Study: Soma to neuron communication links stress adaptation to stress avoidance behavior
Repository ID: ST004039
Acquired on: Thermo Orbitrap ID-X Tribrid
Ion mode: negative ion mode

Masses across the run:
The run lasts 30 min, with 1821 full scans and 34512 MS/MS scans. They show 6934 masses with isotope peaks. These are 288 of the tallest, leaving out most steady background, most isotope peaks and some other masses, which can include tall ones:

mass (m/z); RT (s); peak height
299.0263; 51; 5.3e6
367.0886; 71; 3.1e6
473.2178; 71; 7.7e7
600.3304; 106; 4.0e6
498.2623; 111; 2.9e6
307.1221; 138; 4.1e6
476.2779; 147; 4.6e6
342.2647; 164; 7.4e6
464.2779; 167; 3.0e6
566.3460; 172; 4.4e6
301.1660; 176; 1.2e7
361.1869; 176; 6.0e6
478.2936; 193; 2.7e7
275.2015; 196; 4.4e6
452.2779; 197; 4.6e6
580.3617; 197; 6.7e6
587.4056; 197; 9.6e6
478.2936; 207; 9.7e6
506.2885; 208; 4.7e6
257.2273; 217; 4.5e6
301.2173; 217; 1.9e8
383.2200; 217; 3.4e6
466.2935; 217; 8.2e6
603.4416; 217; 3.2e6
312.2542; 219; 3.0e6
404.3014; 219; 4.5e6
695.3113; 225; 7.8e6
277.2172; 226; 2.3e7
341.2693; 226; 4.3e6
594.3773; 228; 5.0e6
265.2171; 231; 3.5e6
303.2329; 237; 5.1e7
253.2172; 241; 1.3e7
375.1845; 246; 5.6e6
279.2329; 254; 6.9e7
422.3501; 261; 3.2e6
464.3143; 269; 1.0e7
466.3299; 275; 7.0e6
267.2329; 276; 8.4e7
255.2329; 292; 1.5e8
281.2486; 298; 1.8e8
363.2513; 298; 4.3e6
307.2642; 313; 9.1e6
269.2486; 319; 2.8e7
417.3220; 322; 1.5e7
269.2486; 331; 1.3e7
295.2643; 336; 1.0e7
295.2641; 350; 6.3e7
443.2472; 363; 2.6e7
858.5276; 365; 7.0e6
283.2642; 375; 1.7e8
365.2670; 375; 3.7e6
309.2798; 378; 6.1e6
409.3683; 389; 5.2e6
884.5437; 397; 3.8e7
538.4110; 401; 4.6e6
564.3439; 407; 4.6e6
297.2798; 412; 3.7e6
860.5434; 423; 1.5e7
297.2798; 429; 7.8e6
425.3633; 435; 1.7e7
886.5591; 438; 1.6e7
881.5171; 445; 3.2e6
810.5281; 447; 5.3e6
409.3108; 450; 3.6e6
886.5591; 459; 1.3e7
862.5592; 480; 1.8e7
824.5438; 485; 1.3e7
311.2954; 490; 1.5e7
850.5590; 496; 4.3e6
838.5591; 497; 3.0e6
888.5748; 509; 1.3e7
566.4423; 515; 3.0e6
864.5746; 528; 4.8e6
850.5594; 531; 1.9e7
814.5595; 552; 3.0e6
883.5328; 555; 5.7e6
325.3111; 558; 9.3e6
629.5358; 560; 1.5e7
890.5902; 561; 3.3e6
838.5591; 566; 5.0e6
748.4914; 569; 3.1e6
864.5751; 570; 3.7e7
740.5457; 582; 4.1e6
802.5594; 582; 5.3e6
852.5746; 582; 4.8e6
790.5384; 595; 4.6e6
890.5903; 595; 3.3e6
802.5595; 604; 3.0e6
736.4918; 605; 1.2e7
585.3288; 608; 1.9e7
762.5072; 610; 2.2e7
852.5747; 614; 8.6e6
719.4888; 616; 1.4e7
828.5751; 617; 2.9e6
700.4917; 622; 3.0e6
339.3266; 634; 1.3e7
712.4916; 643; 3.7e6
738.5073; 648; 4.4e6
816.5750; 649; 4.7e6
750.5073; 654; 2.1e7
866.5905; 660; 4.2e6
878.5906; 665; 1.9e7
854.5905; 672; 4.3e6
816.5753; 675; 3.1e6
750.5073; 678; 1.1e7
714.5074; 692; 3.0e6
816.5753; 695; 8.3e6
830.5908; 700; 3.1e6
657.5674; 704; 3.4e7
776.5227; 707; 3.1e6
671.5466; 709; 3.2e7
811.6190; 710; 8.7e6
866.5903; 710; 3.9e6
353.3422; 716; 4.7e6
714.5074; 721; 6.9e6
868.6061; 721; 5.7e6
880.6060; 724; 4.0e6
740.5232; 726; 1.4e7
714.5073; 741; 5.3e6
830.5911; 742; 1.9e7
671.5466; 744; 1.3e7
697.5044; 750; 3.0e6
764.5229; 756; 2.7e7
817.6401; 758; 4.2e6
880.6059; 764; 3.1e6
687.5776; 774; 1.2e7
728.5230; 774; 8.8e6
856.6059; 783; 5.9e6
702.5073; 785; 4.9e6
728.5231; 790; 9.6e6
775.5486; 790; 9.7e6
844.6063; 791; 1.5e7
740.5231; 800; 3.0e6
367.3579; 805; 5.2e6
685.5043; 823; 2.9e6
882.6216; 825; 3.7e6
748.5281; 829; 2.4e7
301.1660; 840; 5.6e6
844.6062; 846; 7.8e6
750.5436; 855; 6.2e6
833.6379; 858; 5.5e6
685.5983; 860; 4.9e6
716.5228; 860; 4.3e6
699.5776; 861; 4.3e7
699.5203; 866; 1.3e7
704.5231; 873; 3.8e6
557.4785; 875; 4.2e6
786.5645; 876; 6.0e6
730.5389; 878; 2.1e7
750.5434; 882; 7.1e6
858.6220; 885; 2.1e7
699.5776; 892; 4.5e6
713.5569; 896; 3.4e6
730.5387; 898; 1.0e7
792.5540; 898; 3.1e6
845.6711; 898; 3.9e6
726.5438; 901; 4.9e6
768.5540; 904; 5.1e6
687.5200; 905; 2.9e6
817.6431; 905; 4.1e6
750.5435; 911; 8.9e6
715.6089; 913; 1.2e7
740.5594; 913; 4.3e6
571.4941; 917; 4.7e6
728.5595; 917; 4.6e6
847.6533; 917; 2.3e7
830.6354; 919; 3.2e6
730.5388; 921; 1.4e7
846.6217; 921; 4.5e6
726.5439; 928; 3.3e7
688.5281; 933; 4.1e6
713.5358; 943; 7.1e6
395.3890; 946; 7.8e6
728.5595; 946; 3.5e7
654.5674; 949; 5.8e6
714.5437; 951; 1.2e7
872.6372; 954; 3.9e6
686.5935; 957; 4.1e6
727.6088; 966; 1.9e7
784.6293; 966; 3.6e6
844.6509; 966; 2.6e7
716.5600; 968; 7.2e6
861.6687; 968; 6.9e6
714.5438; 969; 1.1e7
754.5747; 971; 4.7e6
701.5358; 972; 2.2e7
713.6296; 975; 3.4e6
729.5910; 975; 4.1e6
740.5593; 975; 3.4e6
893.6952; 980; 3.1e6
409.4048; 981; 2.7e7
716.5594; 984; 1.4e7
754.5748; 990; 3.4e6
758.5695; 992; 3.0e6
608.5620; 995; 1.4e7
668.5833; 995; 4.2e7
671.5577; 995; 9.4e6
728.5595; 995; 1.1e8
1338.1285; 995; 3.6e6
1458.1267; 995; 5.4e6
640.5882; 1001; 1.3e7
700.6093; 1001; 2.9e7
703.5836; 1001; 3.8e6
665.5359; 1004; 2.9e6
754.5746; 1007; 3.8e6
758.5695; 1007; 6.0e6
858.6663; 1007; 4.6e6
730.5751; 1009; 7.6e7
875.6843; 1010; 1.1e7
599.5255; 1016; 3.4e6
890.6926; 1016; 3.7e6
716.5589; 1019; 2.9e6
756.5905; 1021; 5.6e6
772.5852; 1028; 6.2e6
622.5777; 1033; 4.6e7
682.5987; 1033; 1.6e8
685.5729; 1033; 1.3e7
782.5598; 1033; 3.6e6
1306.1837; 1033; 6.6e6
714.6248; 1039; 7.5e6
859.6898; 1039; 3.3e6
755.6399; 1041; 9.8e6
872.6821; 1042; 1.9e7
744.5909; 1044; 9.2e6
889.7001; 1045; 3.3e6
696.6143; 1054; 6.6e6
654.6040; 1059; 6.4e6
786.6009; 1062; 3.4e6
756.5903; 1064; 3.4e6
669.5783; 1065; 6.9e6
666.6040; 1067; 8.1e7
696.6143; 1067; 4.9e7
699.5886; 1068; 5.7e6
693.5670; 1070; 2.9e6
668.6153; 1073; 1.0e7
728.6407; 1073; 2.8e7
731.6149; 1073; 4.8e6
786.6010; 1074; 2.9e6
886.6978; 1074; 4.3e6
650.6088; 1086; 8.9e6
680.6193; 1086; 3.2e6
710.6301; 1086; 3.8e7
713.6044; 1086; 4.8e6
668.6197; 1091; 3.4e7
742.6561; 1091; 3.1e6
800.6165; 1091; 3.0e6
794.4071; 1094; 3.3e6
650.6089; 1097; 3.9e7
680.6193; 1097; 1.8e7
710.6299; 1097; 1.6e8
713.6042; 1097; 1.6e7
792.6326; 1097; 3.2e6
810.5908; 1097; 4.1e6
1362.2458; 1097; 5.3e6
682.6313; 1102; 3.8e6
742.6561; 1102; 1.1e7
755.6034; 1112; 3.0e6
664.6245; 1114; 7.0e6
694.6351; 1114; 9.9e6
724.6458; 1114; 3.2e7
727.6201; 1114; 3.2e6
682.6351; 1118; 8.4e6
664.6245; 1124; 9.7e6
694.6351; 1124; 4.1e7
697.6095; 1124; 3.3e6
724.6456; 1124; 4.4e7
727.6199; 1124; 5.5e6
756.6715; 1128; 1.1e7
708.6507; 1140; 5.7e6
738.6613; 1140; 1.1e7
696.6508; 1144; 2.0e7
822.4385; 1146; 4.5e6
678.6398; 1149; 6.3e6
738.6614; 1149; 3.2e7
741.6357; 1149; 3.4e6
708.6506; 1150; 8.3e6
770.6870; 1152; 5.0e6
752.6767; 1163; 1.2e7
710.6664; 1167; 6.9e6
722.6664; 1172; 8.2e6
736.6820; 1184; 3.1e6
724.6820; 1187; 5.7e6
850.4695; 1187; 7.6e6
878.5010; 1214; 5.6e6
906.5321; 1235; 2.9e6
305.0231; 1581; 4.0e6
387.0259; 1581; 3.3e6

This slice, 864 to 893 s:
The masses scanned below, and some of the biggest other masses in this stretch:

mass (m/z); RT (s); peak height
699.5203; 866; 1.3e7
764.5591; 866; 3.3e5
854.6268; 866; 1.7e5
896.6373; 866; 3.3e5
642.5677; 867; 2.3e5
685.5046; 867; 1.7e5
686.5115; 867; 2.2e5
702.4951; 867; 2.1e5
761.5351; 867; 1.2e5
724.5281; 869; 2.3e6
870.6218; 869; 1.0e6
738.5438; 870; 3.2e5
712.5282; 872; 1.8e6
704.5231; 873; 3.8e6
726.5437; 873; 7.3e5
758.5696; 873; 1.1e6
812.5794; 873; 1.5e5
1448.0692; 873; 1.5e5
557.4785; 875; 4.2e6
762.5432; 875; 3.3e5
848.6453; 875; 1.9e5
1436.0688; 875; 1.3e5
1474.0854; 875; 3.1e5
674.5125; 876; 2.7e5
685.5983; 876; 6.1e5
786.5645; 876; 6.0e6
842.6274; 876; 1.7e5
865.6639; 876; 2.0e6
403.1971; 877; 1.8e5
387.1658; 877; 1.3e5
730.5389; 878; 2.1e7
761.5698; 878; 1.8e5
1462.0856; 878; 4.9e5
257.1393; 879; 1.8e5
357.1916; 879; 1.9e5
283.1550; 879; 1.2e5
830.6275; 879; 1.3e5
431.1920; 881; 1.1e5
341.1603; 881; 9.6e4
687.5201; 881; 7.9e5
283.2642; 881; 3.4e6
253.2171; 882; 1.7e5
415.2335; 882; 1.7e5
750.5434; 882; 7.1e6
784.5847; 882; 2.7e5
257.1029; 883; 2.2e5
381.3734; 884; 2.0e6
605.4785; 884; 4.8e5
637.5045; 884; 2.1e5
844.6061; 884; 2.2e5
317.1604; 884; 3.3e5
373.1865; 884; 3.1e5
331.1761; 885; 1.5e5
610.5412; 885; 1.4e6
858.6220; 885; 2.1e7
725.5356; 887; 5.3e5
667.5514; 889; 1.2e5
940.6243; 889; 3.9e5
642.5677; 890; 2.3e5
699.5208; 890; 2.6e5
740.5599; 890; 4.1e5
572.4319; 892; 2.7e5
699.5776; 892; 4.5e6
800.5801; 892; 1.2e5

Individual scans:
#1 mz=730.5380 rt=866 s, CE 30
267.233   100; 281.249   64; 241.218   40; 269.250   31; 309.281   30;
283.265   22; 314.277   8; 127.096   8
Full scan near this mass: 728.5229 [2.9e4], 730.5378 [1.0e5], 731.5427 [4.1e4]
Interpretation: C40H77NO8P-; most likely C40H78NO8P as [M-H]-. No structure assigned. Class: Glycerophospholipids.

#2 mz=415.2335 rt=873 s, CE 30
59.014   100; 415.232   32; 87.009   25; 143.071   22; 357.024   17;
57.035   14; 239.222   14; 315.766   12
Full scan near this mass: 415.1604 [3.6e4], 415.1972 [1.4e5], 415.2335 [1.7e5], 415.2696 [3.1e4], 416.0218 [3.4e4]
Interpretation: Ion formula C21H35O8-; adduct and structure open.

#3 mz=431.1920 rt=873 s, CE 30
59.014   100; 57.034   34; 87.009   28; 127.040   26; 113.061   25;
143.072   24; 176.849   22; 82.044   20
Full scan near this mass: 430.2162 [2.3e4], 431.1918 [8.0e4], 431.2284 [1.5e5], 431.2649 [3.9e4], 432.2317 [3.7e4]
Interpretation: Ion formula C20H31O10-; adduct and structure open.

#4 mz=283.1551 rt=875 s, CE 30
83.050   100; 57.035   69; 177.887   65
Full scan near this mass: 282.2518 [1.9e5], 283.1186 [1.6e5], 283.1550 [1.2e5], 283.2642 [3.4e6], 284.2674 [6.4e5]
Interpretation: Ion formula C15H23O5-; adduct and structure open.

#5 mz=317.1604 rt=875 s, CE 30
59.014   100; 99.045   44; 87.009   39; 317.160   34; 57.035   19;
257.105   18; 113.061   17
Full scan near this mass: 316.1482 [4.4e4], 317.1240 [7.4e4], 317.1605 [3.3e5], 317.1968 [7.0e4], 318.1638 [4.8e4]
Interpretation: Ion formula C15H25O7-; adduct and structure open.

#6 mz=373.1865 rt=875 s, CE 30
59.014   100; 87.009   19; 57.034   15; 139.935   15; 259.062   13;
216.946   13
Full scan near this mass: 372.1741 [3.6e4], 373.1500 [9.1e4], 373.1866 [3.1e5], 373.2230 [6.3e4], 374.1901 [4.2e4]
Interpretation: Ion formula C18H29O8-; adduct and structure open.

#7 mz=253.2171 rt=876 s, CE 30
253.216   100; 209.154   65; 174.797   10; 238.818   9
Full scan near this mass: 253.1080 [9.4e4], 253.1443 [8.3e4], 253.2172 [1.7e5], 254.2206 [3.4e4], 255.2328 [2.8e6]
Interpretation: Ion formula C16H29O2-; adduct and structure open. Possibly formed in the source.

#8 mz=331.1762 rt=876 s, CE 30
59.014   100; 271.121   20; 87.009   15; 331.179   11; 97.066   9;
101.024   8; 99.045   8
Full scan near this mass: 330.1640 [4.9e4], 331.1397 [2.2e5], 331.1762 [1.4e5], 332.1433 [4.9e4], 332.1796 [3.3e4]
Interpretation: Ion formula C16H27O7-; adduct and structure open.

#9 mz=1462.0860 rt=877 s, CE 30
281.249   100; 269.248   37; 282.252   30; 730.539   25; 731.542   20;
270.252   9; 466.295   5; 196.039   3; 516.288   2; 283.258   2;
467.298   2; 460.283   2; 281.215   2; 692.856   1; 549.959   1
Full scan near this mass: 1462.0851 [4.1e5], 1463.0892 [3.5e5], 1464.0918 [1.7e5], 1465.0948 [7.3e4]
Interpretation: Appears at about the same time as scan 1, and together they fit one molecule, C40H78NO8P, as [M-H]- there and [2M-H]- here. The ion is then C80H155N2O16P2-.

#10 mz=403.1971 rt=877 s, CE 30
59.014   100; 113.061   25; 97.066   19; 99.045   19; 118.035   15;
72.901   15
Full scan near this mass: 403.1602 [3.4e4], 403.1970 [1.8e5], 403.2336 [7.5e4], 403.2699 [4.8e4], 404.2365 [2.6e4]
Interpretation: Ion formula C19H31O9-; adduct and structure open.

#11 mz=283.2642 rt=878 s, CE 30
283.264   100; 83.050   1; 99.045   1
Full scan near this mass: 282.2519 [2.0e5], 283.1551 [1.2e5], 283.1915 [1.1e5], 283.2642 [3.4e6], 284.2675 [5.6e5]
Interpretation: Ion formula C18H35O2-; adduct and structure open. Class: Fatty Acyls. Possibly formed in the source.

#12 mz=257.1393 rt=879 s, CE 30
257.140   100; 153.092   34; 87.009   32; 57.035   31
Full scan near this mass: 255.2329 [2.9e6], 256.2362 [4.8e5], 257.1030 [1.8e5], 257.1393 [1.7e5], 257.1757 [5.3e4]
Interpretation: Ion formula C13H21O5-; adduct and structure open.

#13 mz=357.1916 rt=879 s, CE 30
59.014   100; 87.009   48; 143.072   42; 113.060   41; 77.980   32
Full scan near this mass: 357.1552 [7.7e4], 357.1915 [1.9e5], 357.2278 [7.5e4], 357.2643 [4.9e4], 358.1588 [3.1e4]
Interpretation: Ion formula C18H29O7-; adduct and structure open.

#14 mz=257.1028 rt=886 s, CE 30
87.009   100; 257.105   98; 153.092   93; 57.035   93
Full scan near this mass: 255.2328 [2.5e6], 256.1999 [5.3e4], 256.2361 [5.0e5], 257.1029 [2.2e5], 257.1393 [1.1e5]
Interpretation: Ion formula C12H17O6-; adduct and structure open.

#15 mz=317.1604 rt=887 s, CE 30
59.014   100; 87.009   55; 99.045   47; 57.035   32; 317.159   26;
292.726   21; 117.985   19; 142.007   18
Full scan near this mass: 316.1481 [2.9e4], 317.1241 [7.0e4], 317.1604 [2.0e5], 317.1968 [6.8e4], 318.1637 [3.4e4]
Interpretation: Ion formula C15H25O7-; adduct and structure open.

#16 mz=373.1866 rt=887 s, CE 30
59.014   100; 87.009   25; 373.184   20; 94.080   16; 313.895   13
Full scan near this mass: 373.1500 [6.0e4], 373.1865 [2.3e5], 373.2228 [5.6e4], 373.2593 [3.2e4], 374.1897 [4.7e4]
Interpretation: Ion formula C18H29O8-; adduct and structure open.

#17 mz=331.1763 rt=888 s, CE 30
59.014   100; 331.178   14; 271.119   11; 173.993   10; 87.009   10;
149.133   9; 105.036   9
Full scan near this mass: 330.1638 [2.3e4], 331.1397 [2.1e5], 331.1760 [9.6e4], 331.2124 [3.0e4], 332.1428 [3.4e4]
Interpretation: Ion formula C16H27O7-; adduct and structure open.

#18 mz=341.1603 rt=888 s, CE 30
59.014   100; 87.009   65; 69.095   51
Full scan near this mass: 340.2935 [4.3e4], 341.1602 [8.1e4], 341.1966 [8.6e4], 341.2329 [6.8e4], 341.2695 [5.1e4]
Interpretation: Ion formula C17H25O7-; adduct and structure open.

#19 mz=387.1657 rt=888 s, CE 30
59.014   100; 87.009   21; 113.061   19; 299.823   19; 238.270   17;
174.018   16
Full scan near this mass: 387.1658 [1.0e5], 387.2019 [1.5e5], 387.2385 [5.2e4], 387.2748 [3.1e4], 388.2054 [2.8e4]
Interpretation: Ion formula C18H27O9-; adduct and structure open.

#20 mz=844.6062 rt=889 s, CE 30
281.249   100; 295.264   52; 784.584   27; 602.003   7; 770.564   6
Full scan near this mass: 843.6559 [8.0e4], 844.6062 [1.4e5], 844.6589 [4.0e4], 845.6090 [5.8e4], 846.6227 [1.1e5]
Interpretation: phosphatidylcholine; PC 18:1_19:1; C45H86NO8P; [M+HCOO]-. Chain lengths come from the fragments; sn-positions and double-bond positions are open.

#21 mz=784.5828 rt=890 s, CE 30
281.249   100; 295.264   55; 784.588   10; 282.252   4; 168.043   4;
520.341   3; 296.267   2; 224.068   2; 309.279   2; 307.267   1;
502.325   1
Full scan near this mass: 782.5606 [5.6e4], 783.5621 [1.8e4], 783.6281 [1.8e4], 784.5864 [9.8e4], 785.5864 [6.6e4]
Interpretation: C44H83NO8P-; most likely C44H84NO8P as [M-H]-. No structure assigned. Class: Glycerophospholipids.

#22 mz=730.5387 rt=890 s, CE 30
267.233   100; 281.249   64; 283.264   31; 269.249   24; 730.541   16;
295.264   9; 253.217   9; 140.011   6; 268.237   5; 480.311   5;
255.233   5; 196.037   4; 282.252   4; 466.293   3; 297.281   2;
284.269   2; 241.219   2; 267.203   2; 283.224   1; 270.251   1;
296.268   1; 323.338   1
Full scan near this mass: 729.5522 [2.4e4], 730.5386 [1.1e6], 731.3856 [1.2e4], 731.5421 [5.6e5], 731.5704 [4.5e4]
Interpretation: PE 35:1, C40H78NO8P, [M-H]-; phosphatidylethanolamine by its class-specific fragments. Sum composition; the individual chains are not resolved.

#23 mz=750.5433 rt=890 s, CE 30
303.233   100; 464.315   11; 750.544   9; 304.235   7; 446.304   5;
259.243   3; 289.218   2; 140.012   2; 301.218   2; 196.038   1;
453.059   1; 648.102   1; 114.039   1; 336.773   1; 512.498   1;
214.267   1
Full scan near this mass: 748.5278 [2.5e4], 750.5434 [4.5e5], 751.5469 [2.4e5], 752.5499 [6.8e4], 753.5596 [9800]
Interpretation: C43H77NO7P-; most likely C43H78NO7P as [M-H]-. No structure assigned. Class: Glycerophospholipids.

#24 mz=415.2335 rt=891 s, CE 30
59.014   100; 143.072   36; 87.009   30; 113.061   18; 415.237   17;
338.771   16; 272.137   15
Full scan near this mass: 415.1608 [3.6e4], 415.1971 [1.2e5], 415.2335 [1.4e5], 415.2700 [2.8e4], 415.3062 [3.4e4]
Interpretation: Ion formula C21H35O8-; adduct and structure open.

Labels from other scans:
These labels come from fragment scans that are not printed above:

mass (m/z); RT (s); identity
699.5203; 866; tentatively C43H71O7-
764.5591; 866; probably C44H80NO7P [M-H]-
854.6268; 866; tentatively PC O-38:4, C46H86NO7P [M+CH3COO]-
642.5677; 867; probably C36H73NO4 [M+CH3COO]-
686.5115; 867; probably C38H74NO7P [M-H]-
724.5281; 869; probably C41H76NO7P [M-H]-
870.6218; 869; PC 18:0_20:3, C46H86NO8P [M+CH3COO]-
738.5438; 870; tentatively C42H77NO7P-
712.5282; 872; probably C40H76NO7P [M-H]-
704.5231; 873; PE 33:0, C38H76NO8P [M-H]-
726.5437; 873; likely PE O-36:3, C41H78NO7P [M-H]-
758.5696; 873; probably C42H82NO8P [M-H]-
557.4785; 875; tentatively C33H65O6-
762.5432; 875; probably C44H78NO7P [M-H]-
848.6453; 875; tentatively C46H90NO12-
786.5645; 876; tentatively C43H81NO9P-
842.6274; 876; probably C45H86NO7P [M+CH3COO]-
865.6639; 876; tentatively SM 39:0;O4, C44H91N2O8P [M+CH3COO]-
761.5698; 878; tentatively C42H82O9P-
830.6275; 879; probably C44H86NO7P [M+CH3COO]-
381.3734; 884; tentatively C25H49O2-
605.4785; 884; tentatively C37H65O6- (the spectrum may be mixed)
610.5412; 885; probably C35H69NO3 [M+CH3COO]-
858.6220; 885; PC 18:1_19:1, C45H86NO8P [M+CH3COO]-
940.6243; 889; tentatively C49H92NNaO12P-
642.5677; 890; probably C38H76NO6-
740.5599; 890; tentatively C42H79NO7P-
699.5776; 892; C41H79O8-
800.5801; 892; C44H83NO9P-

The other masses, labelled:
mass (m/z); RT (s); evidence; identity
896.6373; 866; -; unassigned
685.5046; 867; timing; probably [M+HCOO]- of the molecule that gives 699.5203 (tentatively C41H68O5)
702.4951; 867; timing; probably [M+NO3]- of the molecule that gives 699.5203 (tentatively C41H68O5)
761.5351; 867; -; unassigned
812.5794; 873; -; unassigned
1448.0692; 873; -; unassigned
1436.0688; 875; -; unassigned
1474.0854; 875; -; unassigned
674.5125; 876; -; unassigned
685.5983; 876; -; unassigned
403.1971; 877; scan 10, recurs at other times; C19H31O9- (perhaps background, or a peak's tail)
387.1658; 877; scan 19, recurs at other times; C18H27O9- (perhaps background, or a peak's tail)
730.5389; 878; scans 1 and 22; PE 35:1, C40H78NO8P [M-H]-
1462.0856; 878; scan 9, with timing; probably [2M-H]- of the molecule that gives 730.5389 (PE 35:1)
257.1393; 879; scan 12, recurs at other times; C13H21O5- (perhaps background, or a peak's tail)
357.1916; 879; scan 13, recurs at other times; C18H29O7- (perhaps background, or a peak's tail)
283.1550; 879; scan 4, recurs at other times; C15H23O5- (perhaps background, or a peak's tail)
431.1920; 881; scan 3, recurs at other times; C20H31O10- (perhaps background, or a peak's tail)
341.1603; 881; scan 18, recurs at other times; C17H25O7- (perhaps background, or a peak's tail)
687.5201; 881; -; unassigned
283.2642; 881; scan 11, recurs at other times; C18H35O2- (perhaps background, or a peak's tail)
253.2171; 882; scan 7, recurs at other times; C16H29O2- (perhaps background, or a peak's tail)
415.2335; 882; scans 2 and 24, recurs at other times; C21H35O8- (perhaps background, or a peak's tail)
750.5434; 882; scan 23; probably C43H78NO7P [M-H]-
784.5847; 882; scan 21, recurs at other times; probably C44H84NO8P [M-H]- (perhaps background, or a peak's tail)
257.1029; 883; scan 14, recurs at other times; C12H17O6- (perhaps background, or a peak's tail)
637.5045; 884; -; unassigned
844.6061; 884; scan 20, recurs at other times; PC 18:1_19:1, C45H86NO8P [M+HCOO]- (perhaps background, or a peak's tail)
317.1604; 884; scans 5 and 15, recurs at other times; C15H25O7- (perhaps background, or a peak's tail)
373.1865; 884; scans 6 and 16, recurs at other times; C18H29O8- (perhaps background, or a peak's tail)
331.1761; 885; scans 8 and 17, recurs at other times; C16H27O7- (perhaps background, or a peak's tail)
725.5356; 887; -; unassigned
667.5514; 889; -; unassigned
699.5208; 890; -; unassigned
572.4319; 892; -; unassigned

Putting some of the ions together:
- At 866 s, 3 masses probably come from one molecule, C41H68O5: 699.5203 [M+CH3COO]-, 685.5046 [M+HCOO]- and 702.4951 [M+NO3]-.
- At 878 s, 2 masses probably come from one molecule, PE 35:1 (C40H78NO8P): 730.5389 [M-H]- and 1462.0856 [2M-H]-.